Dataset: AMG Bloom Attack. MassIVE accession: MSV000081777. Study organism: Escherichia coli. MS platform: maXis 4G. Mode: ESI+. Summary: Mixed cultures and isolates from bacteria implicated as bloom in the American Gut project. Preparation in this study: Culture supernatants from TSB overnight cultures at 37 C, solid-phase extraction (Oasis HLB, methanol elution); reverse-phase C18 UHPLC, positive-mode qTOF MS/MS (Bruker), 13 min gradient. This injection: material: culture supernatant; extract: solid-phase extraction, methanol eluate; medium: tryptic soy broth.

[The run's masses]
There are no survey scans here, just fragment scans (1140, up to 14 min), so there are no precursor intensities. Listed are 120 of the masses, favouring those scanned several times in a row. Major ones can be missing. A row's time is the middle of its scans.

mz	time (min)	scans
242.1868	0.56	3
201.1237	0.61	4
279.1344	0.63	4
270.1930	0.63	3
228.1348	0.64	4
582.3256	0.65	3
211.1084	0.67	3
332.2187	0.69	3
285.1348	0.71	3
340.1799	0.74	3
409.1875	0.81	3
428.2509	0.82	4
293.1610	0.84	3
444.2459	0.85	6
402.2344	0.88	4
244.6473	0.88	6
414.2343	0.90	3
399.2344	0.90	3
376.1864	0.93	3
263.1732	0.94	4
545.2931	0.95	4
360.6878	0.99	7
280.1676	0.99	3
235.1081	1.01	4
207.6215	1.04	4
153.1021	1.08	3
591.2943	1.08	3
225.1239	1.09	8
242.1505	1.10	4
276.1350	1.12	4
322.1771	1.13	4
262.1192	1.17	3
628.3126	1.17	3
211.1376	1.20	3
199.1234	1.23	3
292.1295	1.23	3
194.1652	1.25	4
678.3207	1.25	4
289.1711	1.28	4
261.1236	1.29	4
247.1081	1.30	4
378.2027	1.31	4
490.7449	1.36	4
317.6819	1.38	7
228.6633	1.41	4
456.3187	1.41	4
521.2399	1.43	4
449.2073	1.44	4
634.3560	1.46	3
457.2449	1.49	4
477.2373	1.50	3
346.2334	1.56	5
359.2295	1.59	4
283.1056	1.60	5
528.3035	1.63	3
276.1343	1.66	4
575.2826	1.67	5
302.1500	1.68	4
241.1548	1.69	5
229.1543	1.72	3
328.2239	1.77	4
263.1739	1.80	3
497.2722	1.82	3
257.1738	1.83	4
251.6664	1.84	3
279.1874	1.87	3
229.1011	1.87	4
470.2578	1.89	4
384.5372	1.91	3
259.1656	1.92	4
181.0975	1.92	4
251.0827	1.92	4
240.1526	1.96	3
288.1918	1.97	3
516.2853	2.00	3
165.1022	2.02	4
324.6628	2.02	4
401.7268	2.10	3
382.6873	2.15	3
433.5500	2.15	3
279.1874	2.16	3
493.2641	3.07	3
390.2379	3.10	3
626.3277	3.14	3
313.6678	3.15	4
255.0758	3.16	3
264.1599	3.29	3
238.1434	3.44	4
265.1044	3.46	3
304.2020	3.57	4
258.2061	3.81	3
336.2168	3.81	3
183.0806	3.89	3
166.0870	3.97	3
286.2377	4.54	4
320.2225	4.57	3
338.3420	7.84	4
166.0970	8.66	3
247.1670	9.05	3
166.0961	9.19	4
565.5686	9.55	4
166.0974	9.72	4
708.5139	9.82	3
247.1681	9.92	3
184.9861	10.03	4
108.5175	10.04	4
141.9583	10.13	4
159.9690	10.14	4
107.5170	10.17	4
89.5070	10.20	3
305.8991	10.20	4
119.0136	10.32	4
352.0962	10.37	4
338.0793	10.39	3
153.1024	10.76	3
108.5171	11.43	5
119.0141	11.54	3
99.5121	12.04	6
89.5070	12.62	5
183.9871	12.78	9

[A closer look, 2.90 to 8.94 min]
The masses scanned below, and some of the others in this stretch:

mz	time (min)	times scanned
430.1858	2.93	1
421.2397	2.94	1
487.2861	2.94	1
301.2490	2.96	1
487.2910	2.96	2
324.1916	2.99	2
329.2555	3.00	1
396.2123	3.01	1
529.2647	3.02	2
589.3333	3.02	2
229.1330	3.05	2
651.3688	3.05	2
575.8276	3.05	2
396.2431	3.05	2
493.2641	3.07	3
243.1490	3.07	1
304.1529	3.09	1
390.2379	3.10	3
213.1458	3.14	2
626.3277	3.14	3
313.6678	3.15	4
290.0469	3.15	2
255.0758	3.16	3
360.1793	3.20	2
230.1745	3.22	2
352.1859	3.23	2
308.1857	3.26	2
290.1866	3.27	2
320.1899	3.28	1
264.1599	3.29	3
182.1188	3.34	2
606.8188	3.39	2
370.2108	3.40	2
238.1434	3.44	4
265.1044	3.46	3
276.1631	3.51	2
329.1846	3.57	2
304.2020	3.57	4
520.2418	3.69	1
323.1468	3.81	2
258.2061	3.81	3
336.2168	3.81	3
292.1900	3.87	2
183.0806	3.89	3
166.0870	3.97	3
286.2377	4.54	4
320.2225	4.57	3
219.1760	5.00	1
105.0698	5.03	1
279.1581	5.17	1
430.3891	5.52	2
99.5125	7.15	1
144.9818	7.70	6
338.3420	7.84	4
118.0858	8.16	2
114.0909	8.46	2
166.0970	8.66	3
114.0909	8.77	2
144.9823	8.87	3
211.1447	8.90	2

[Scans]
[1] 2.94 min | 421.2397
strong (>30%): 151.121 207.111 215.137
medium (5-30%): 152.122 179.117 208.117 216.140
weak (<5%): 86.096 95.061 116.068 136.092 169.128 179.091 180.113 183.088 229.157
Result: Ion C21H33N4O5+, likely [M+H]+ of C21H32N4O5; structure open. Likely class: Carboxylic acids and derivatives.

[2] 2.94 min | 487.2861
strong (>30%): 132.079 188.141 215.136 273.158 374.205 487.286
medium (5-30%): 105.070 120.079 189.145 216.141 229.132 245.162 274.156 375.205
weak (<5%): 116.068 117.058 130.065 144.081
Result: Ion C26H39N4O5+, likely [M+H]+ of C26H38N4O5; structure open.

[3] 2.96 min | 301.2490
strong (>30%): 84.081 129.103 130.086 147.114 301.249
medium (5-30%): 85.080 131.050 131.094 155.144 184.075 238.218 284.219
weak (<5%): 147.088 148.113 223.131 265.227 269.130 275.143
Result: Assigned ions: 284.219 C16H30NO3+, 130.086 C6H12NO2+, 129.103 C6H13N2O+, 84.081 C5H10N+. Tentatively Lys-C10:0, CCCCCCCCCC(=O)NC(CCCCN)C(=O)O (C16H32N2O3, [M+H]+). Likely class: Carboxylic acids and derivatives.
Structure candidates for C16H32N2O3 [M+H]+, most likely first:
  Lys-C10:0, CCCCCCCCCC(=O)NC(CCCCN)C(=O)O (0.54)
  other (0.46)

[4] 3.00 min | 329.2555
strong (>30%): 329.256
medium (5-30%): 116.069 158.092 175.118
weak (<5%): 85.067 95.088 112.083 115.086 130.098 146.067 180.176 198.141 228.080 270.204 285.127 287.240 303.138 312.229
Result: Fragments: 175.118 C6H15N4O2+, 158.092 C6H12N3O2+. Ion C16H33N4O3+, likely [M+H]+ of C16H32N4O3; structure open. Likely class: Carboxylic acids and derivatives.

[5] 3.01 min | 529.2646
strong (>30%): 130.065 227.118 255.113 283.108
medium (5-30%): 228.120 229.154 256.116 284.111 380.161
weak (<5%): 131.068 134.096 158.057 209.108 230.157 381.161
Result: Ion formula probably C27H37N4O7+. Another ion of the same compound would help confirm this.

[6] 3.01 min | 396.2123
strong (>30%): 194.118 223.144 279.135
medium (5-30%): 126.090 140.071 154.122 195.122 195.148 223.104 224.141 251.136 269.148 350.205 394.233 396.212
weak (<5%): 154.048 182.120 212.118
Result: Ion C19H30N3O6+, likely [M+H]+ of C19H29N3O6; structure open. Likely class: Carboxylic acids and derivatives.

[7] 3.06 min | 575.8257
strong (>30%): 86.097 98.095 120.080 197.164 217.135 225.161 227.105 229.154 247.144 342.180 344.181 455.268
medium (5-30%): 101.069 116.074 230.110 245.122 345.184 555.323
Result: Low-mass fragments fit 101.069 C4H9N2O+, 98.095 C6H12N+, 86.097 C5H12N+.

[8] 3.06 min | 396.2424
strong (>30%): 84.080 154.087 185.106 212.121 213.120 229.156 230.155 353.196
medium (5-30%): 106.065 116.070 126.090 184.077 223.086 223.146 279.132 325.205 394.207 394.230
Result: Low-mass fragments fit 116.070 C5H10NO2+, 106.065 C7H8N+, 84.080 C5H10N+.

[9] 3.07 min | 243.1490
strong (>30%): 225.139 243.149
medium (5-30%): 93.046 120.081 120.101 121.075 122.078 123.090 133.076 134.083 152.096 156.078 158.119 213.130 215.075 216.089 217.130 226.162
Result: Fragments: 225.139 C15H17N2+, 133.076 C8H9N2+, 123.090 C7H11N2+, 121.075 C7H9N2+, 120.081 C8H10N+. Ion formula probably C15H19N2O+.

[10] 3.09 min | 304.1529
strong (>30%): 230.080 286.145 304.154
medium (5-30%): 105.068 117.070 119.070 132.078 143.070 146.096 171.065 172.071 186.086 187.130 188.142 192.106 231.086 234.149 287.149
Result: Ion formula C17H22NO4+; adduct and structure open. This scan alone may not settle the call.
Structure candidates for C17H21NO4 [M+H]+, most likely first:
  Hydromorphinol, CN1CCC23c4c5ccc(O)c4OC2C(O)CCC3(O)C1C5 (0.18)
  other (0.82)

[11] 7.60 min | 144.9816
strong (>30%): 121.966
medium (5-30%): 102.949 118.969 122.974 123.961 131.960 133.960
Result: Likely inorganic or metal-containing ion.

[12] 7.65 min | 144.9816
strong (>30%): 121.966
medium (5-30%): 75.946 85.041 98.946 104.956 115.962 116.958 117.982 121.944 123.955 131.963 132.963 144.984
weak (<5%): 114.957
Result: Ion formula probably C5H2N2NaS+. This scan alone may not settle the call. Some main peaks are unassigned, so the spectrum may be mixed.

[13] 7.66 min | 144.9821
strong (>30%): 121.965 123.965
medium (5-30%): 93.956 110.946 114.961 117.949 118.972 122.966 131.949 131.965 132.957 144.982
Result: Ion formula probably C5H2N2NaS+. This scan alone may not settle the call. Some main peaks are unassigned, so the spectrum may be mixed.

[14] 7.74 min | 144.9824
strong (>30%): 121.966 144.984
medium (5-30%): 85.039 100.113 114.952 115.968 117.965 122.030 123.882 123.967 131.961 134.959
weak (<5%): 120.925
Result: Likely inorganic or metal-containing ion.

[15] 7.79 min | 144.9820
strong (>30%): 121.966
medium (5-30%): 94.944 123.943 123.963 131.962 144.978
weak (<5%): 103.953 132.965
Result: Likely inorganic or metal-containing ion.

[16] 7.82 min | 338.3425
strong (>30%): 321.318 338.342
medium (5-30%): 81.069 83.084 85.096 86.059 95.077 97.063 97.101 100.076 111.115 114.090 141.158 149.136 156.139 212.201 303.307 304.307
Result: Ion formula probably C22H44NO+.

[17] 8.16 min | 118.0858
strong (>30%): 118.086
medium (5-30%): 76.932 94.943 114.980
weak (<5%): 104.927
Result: Ion formula probably C5H12NO2+.

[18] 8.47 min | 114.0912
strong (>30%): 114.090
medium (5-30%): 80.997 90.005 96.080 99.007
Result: Ion C6H12NO+, likely [M+H]+ of C6H11NO; structure open.

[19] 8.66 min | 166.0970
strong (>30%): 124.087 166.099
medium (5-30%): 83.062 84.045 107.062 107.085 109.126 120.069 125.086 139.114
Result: Ranked ion formulas (unconfirmed): C8H12N3O+, score 0.72. Top candidate: [M+H]+ of C8H11N3O. Mass differences fit C2H2O to 124.087. Low-mass fragments fit 84.045 C4H6NO+, 83.062 C4H7N2+.

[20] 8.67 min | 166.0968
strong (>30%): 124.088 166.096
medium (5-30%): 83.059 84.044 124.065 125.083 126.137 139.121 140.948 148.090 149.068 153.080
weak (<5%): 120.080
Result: Ion C8H12N3O+, likely [M+H]+ of C8H11N3O; structure open.
Structure candidates for C8H11N3O [M+H]+, most likely first:
  N-(4,6-dimethylpyrimidin-2-yl)acetamide, CC(=O)Nc1nc(C)cc(C)n1 (0.06)
  1-(4,6-dimethyl-1,3,5-triazin-2-yl)propan-2-one, CC(=O)Cc1nc(C)nc(C)n1 (0.05)
  CC(=O)Nc1cnc(C)nc1C (in silico) (0.03)
  N-(2,5-dimethylpyrimidin-4-yl)acetamide, CC(=O)Nc1nc(C)ncc1C (in silico) (0.03)
  other (0.83)

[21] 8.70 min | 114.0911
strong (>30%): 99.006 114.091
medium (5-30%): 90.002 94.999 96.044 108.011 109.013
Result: Ion formula probably C6H12NO+. Some main peaks are unassigned, so the spectrum may be mixed.

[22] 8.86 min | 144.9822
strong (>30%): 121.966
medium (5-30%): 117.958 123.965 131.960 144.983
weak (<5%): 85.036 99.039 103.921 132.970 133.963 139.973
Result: Likely inorganic or metal-containing ion.

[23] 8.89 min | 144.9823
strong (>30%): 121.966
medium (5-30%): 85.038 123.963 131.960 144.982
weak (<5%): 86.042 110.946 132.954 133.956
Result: Likely inorganic or metal-containing ion.

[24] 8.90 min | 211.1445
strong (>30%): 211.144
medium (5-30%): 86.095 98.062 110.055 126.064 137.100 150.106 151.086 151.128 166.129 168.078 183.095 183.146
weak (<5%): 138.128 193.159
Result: Ion formula C11H19N2O2+; adduct and structure open. This scan alone may not settle the call.

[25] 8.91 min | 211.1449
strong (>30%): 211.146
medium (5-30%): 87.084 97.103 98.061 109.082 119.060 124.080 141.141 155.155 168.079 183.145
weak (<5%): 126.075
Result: Ion formula probably C11H19N2O2+.

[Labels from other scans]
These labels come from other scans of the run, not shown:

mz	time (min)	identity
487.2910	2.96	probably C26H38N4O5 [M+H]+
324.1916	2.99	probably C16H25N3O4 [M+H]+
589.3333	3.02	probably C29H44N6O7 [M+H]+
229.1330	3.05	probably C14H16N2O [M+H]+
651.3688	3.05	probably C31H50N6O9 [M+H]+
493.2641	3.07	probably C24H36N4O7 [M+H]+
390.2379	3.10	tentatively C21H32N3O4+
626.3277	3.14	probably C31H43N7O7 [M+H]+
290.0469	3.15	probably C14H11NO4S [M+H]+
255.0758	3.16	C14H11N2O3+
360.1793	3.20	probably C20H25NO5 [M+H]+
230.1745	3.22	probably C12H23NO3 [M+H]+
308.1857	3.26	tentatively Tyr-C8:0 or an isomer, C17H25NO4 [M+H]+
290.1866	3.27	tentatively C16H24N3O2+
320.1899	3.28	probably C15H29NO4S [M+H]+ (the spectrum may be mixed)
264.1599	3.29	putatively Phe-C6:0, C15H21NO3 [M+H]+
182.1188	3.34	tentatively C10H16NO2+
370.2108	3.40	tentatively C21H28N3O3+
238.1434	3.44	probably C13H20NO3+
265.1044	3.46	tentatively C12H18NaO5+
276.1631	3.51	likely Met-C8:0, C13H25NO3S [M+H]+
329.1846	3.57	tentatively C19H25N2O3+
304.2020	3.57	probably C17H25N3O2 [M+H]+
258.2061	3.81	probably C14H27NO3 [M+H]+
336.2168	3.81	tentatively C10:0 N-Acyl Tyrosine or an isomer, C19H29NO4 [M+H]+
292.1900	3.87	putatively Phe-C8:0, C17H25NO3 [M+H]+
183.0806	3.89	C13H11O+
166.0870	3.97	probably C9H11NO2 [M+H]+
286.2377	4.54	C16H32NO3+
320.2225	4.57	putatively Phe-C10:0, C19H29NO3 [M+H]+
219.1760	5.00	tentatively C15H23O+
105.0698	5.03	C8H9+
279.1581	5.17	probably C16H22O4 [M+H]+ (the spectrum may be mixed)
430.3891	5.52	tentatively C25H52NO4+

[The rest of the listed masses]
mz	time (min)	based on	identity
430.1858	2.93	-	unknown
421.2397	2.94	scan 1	probably C21H32N4O5 [M+H]+
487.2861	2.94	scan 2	probably C26H38N4O5 [M+H]+
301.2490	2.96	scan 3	tentatively Lys-C10:0, C16H32N2O3 [M+H]+
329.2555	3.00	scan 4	probably C16H32N4O3 [M+H]+
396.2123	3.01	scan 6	probably C19H29N3O6 [M+H]+
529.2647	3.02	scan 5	tentatively C27H37N4O7+
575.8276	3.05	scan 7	unknown
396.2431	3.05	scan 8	unknown
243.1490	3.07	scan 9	tentatively C15H19N2O+
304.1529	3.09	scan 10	probably C17H22NO4+
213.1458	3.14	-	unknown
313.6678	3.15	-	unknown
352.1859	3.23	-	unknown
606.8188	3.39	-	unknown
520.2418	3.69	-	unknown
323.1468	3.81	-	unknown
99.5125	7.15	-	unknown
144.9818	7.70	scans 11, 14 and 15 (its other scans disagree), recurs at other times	probably an inorganic or metal-containing ion (perhaps background, or a peak's tail)
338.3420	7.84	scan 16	tentatively C22H44NO+
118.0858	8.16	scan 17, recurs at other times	tentatively C5H12NO2+ (perhaps background, or a peak's tail)
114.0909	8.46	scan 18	probably C6H11NO [M+H]+
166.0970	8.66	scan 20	probably C8H11N3O [M+H]+
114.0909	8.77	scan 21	tentatively C6H12NO+ (the spectrum may be mixed)
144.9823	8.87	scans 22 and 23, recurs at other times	probably an inorganic or metal-containing ion (perhaps background, or a peak's tail)
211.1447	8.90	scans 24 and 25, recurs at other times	probably C11H19N2O2+ (perhaps background, or a peak's tail)